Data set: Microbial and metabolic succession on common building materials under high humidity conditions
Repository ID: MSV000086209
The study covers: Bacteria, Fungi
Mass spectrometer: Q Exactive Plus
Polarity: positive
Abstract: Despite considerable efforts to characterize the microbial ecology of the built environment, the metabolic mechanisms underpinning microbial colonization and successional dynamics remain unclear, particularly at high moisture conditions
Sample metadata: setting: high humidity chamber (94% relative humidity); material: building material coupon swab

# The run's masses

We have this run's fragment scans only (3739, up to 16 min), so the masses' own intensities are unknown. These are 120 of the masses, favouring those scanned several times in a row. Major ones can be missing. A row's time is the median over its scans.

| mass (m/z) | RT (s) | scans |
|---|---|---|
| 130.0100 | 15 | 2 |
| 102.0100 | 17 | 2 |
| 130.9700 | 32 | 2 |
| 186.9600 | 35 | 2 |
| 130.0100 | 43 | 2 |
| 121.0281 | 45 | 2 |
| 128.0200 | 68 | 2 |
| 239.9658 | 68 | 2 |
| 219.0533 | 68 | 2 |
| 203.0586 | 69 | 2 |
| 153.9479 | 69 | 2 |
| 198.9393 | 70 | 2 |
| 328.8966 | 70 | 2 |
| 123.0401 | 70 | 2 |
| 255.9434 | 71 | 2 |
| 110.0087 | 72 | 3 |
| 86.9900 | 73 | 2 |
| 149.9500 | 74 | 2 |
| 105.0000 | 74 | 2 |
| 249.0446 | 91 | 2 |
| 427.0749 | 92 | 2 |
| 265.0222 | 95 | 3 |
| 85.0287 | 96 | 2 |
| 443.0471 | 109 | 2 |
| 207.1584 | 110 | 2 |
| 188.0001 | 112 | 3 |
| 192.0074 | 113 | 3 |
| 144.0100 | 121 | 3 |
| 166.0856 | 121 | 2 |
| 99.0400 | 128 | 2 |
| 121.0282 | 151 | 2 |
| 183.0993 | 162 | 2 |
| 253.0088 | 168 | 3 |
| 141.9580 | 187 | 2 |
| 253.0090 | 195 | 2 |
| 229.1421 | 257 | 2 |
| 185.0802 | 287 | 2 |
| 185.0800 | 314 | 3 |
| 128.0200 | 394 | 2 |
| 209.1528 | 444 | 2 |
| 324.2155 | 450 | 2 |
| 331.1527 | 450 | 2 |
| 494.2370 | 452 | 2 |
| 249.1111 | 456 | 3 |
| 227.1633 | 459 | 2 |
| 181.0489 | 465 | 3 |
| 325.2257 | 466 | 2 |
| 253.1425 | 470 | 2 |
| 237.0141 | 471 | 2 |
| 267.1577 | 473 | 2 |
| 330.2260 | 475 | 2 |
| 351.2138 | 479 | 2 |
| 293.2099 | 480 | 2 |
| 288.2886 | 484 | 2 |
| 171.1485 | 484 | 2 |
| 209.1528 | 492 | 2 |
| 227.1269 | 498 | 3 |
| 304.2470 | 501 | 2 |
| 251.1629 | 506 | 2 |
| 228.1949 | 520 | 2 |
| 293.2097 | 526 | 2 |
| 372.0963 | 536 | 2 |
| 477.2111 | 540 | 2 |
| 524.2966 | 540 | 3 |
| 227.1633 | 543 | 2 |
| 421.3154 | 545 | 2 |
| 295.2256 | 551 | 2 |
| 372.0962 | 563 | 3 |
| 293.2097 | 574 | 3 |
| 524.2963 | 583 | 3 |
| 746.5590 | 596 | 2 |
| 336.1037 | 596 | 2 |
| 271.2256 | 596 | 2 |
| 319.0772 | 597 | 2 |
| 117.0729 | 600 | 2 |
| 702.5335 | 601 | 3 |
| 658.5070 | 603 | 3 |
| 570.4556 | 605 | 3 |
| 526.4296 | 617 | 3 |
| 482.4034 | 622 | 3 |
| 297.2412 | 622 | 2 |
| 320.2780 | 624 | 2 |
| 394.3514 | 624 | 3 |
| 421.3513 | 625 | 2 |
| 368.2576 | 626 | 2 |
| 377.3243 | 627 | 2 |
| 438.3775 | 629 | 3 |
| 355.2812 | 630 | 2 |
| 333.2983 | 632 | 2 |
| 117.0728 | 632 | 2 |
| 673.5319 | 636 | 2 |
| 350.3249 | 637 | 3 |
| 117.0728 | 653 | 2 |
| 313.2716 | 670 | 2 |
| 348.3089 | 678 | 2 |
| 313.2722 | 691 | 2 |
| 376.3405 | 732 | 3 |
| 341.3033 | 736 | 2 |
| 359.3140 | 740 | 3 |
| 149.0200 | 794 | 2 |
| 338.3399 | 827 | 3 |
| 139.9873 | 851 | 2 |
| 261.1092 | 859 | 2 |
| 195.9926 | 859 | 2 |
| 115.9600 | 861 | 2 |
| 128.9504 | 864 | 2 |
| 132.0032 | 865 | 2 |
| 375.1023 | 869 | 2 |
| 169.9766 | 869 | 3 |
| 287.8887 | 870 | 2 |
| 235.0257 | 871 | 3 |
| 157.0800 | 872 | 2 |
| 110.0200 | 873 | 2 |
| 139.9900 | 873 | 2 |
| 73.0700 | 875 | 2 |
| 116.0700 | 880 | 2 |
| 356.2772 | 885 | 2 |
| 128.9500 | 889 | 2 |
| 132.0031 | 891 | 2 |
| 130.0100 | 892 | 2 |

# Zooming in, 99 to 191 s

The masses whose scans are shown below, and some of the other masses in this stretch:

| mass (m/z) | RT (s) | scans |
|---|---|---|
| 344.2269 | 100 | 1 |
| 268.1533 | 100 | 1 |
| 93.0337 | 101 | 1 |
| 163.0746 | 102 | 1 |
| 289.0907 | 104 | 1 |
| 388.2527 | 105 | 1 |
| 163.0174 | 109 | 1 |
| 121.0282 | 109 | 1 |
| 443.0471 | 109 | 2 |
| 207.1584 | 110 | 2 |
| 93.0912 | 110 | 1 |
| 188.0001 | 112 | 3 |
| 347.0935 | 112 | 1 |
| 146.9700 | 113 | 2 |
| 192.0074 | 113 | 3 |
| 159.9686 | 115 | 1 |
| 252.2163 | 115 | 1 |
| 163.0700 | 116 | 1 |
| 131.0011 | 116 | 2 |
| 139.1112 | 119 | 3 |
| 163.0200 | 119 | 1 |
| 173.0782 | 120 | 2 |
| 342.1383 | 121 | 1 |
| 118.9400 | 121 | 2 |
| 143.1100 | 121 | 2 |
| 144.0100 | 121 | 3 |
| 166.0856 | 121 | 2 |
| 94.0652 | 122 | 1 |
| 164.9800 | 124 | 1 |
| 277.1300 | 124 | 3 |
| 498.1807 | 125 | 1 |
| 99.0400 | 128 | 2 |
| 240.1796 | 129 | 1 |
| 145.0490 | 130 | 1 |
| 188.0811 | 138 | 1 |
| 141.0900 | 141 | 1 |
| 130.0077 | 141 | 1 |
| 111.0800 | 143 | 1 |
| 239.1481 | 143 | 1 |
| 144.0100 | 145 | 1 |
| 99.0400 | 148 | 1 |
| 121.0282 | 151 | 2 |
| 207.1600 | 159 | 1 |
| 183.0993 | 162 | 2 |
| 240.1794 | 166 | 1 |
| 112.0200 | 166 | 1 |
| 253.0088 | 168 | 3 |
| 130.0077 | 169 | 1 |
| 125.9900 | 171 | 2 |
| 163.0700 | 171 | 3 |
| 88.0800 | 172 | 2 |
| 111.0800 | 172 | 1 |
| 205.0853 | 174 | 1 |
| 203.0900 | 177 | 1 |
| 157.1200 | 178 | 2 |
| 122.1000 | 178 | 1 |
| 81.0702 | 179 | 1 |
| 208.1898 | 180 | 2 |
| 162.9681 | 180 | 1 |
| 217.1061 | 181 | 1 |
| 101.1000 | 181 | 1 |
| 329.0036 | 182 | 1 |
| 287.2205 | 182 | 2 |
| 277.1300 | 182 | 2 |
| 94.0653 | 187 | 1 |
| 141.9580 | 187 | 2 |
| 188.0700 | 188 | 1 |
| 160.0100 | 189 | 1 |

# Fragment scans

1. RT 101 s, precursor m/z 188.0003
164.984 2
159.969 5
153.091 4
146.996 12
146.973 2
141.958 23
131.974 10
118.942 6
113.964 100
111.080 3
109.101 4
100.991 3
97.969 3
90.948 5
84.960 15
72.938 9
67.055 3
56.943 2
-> Reads as inorganic or metal-containing ion. Confidence 0.80.

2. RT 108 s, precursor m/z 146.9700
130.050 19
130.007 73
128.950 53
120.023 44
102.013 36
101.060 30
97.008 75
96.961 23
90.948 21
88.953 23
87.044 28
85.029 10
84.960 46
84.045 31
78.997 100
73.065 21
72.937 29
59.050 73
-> No annotation.

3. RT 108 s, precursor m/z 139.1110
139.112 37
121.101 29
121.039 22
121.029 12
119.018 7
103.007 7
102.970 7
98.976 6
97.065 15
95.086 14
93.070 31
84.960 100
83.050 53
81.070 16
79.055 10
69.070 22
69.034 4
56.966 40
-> The ion is C9H15O+. Confidence 1.00.
Candidates for C9H14O [M+H]+, with the chance of each:
  Trans,cis-2,6-Nonadienal, CCC=CCCC=CC=O, p=0.14
  7-methyloct-6-en-1-yn-3-ol, C#CC(O)CCC=C(C)C, p=0.05
  CC(C)C1C=CC(=O)CC1, p=0.05
  something else, p=0.76
Annotated peaks:
  139.112 C9H15O+ (precursor)
  121.101 C9H13+
  97.065 C6H9O+
  95.086 C7H11+
  93.070 C7H9+
  83.050 C5H7O+
  81.070 C6H9+
  79.055 C6H7+
  69.070 C5H9+

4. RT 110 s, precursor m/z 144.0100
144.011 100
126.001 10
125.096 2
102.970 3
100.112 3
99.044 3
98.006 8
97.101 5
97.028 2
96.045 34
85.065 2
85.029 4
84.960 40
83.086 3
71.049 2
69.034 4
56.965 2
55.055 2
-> Ion C5H6NO2S+, likely [M+H]+ of C5H5NO2S; structure open. Confidence 0.84.
Annotated peaks:
  144.011 C5H6NO2S+ (precursor)
  126.001 C5H4NOS+
  98.006 C4H4NS+
  97.028 C5H5O2+
  96.045 C5H6NO+
  85.029 C4H5O2+
  69.034 C4H5O+

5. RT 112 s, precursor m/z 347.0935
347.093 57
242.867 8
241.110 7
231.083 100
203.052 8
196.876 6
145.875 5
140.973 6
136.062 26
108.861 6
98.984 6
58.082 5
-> Ion formula probably C12H20NaO10+. Another ion of the same compound would help confirm this. Confidence 0.84.
Annotated peaks:
  347.093 C12H20NaO10+ (precursor)
  231.083 C8H16NaO6+
  203.052 C6H12NaO6+

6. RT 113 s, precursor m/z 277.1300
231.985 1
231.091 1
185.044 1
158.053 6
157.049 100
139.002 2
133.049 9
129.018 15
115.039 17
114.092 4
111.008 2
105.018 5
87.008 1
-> Low-mass fragments fit 115.039 C5H7O3+, 105.018 C3H5O4+.

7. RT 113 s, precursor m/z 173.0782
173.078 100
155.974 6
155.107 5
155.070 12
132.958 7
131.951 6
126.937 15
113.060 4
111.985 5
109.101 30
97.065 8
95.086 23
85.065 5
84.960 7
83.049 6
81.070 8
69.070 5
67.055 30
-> Ion formula probably C6H14NaO4+. This scan alone may not settle the call.

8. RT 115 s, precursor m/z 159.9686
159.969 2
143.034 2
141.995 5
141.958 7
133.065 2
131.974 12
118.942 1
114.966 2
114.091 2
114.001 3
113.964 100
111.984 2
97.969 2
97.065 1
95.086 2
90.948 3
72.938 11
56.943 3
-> Reads as inorganic or metal-containing ion. Confidence 0.80.

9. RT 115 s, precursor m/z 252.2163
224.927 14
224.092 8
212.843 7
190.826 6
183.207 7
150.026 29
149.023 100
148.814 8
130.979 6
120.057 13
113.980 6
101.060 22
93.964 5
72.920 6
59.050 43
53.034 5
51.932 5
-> Unknown.

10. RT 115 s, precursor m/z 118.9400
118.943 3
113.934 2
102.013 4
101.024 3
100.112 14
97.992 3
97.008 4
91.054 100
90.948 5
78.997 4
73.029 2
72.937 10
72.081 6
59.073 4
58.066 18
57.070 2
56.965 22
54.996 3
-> Not annotated.

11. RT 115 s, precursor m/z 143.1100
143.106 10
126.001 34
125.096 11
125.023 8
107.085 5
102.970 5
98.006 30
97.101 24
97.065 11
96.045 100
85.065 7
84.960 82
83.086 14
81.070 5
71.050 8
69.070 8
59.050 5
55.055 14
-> Unknown.

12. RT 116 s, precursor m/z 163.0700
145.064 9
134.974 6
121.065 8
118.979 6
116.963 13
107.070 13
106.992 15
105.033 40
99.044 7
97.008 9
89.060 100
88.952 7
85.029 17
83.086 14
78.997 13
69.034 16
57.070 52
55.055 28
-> Low-mass fragments fit 107.070 C4H11O3+, 89.060 C4H9O2+, 85.029 C4H5O2+.

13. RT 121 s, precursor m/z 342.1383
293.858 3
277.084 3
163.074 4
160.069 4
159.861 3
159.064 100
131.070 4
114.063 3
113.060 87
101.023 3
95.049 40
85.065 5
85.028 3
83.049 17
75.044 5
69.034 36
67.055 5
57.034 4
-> Ion C12H24NO10+, likely [M+NH4]+ of C12H20O10; structure open. Confidence 0.93.
Annotated peaks:
  163.074 C10H11O2+
  159.064 C7H11O4+
  131.070 C6H11O3+
  113.060 C6H9O2+
  95.049 C6H7O+
  85.065 C5H9O+
  83.049 C5H7O+
  75.044 C3H7O2+
  69.034 C4H5O+
  67.055 C5H7+

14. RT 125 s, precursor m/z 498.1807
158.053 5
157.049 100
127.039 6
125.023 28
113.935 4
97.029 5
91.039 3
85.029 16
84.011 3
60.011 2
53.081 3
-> Ion C19H32NO14+, likely [M+NH4]+ of C19H28O14; structure open. Confidence 0.98.
Candidates for C19H28O14 [M+NH4]+, with the chance of each:
  COc1cc(OC2OC(COC3OC(CO)C(O)C(O)C3O)C(O)C(O)C2O)cc(O)c1O (in silico), p=0.09
  COc1c(O)cc(OC2OC(COC3OC(CO)C(O)C(O)C3O)C(O)C(O)C2O)cc1O (in silico), p=0.04
  something else, p=0.87
Annotated peaks:
  157.049 C7H9O4+
  127.039 C6H7O3+
  125.023 C6H5O3+
  97.029 C5H5O2+
  85.029 C4H5O2+

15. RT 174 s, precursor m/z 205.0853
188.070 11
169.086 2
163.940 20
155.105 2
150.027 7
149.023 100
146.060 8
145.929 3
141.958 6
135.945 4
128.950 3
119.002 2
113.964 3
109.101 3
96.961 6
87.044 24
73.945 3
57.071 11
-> [M+H-H2O]+ of C12H14O4; a weak lead is Monobutyl phthalate, CCCCOC(=O)c1ccccc1C(=O)O or something close to it. Confidence 0.65.
Candidates for C12H14O4 [M+H-H2O]+, with the chance of each:
  Monobutyl phthalate, CCCCOC(=O)c1ccccc1C(=O)O, p=0.29
  something else, p=0.71
Annotated peaks:
  149.023 C8H5O3+
  87.044 C4H7O2+
  57.071 C4H9+

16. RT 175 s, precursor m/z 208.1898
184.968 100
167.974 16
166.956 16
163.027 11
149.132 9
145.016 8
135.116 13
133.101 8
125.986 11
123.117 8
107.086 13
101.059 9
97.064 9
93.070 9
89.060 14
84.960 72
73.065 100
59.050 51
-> Ion formula probably C10H26NO3+. This scan alone may not settle the call. Much of the strong signal is not assigned to this ion.

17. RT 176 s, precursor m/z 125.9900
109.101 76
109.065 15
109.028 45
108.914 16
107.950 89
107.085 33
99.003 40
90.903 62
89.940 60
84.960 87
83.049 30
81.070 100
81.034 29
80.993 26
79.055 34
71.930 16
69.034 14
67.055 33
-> No annotation.

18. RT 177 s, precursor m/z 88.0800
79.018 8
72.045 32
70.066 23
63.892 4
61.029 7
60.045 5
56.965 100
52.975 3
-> Unassigned.

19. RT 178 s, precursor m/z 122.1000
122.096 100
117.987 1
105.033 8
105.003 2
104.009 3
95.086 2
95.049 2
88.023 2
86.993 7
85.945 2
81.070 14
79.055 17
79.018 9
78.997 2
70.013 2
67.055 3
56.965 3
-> Unassigned.

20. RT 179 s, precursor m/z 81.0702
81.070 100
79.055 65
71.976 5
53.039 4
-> The ion is C6H9+. This scan alone may not settle the call.

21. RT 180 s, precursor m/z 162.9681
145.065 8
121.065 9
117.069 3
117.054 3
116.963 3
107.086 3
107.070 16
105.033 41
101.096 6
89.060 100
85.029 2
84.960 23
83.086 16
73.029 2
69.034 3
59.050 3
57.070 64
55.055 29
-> Unassigned.

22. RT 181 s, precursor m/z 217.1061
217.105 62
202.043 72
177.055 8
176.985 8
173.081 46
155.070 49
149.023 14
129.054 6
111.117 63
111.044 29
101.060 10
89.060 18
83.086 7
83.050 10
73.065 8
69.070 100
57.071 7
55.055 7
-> Low-mass fragments fit 111.117 C8H15+, 101.060 C5H9O2+, 89.060 C4H9O2+, 83.086 C6H11+, 83.050 C5H7O+, 73.065 C4H9O+, 69.070 C5H9+, 57.071 C4H9+, 55.055 C4H7+.

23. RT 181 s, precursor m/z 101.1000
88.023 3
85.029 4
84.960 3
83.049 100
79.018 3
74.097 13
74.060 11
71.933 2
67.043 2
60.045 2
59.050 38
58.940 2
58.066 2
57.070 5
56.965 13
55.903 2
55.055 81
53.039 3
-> Not annotated.

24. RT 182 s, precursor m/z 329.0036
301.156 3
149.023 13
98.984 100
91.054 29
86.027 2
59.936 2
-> Ranked ion formulas (unconfirmed): C12H10O9P+ 0.53. If right, neutral C12H9O9P, [M+H]+. Under C12H10O9P+: peaks explained: 149.023 C8H5O3+, 98.984 H4O4P+, 91.054 C7H7+.

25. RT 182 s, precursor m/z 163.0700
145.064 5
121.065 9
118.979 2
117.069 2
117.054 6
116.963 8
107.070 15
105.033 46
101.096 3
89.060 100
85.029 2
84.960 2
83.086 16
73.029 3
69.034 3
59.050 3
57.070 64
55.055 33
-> Low-mass fragments fit 117.054 C5H9O3+, 107.070 C4H11O3+, 89.060 C4H9O2+.

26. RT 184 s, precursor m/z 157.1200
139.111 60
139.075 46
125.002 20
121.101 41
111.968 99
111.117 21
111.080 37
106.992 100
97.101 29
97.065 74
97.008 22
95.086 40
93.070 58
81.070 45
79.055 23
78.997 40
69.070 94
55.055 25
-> The ion is C9H17O2+. Confidence 0.92.
Annotated peaks:
  139.111 C9H15O+
  121.101 C9H13+
  111.117 C8H15+
  111.080 C7H11O+
  97.101 C7H13+
  97.065 C6H9O+
  95.086 C7H11+
  93.070 C7H9+
  81.070 C6H9+
  79.055 C6H7+
  69.070 C5H9+
  55.055 C4H7+

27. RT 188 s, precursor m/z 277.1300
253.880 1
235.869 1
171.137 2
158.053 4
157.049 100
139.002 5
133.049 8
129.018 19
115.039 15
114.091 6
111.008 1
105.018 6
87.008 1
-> Low-mass fragments fit 115.039 C5H7O3+, 105.018 C3H5O4+.

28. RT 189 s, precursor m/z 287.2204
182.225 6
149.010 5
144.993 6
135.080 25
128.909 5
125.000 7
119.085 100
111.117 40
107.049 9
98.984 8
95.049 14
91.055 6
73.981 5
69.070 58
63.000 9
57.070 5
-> Likely 2,2,4-Trimethyl-1,3-pentadienol diisobutyrate, CC(C)C(=O)OCC(C)(C)C(OC(=O)C(C)C)C(C)C (C16H30O4, [M+H]+). Confidence 0.80.
Candidates for C16H30O4 [M+H]+, with the chance of each:
  2,2,4-Trimethyl-1,3-pentadienol diisobutyrate, CC(C)C(=O)OCC(C)(C)C(OC(=O)C(C)C)C(C)C, p=0.80
  something else, p=0.20
Annotated peaks:
  135.080 C9H11O+
  119.085 C9H11+
  111.117 C8H15+
  107.049 C7H7O+
  95.049 C6H7O+
  91.055 C7H7+
  69.070 C5H9+
  57.070 C4H9+

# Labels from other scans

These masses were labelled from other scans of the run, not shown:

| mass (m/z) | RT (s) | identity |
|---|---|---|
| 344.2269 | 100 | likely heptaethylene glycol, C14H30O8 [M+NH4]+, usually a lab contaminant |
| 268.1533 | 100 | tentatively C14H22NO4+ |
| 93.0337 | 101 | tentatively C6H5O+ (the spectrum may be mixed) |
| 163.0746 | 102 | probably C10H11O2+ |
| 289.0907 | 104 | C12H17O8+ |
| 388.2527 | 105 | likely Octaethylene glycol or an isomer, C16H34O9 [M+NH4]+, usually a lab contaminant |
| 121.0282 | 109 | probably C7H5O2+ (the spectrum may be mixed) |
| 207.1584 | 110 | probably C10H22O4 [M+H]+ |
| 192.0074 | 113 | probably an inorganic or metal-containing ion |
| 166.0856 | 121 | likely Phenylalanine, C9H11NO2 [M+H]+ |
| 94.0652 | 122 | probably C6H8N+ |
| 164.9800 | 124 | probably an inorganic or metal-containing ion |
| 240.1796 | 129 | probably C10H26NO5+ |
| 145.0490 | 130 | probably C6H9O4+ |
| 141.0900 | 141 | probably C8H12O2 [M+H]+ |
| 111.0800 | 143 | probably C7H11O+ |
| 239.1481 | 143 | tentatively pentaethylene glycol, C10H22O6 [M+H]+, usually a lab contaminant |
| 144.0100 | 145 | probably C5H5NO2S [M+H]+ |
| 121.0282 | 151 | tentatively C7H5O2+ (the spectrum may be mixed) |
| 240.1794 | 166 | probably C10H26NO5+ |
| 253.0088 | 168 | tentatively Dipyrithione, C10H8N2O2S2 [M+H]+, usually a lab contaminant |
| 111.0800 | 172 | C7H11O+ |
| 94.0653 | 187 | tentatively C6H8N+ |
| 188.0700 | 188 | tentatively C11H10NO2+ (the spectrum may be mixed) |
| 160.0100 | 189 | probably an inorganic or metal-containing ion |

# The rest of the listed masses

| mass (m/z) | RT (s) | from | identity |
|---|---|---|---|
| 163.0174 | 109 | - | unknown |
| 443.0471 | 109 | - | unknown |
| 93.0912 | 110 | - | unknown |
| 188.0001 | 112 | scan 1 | probably an inorganic or metal-containing ion |
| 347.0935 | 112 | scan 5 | tentatively C12H20NaO10+ |
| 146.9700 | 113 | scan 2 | unknown |
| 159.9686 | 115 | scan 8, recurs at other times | probably an inorganic or metal-containing ion (perhaps background, or a peak's tail) |
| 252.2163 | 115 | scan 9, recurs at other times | unknown (perhaps background, or a peak's tail) |
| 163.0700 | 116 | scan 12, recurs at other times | unknown (perhaps background, or a peak's tail) |
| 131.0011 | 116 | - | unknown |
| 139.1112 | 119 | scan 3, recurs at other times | C9H15O+ (perhaps background, or a peak's tail) |
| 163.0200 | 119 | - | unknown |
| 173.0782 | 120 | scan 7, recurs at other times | tentatively C6H14NaO4+ (perhaps background, or a peak's tail) |
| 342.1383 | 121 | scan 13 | probably C12H20O10 [M+NH4]+ |
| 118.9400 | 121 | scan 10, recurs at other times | unknown (perhaps background, or a peak's tail) |
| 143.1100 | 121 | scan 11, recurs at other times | unknown (perhaps background, or a peak's tail) |
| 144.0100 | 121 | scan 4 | probably C5H5NO2S [M+H]+ |
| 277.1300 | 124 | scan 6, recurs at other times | unknown (perhaps background, or a peak's tail) |
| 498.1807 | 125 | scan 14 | probably C19H28O14 [M+NH4]+ |
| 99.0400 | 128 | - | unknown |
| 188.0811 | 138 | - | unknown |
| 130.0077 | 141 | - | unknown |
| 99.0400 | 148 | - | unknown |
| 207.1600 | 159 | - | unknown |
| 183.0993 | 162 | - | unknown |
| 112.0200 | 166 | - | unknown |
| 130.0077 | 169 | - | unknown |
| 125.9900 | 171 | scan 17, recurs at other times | unknown (perhaps background, or a peak's tail) |
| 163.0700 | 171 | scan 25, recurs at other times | unknown (perhaps background, or a peak's tail) |
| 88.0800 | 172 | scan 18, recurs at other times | unknown (perhaps background, or a peak's tail) |
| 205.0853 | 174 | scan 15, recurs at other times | tentatively Monobutyl phthalate or an isomer, C12H14O4 [M+H-H2O]+, usually a lab contaminant (perhaps background, or a peak's tail) |
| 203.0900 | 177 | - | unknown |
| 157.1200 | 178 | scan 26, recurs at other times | C9H17O2+ (perhaps background, or a peak's tail) |
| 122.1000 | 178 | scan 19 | unknown |
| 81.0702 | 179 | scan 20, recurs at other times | probably C6H9+ (perhaps background, or a peak's tail) |
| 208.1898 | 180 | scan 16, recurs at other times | tentatively C10H26NO3+ (the spectrum may be mixed) (perhaps background, or a peak's tail) |
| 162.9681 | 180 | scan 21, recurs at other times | unknown (perhaps background, or a peak's tail) |
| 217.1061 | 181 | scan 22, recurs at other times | unknown (perhaps background, or a peak's tail) |
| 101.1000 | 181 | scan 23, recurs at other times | unknown (perhaps background, or a peak's tail) |
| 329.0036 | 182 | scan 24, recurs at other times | unknown (perhaps background, or a peak's tail) |
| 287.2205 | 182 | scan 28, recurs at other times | likely 2,2,4-Trimethyl-1,3-pentadienol diisobutyrate, C16H30O4 [M+H]+, usually a lab contaminant (perhaps background, or a peak's tail) |
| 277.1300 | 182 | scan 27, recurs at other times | unknown (perhaps background, or a peak's tail) |
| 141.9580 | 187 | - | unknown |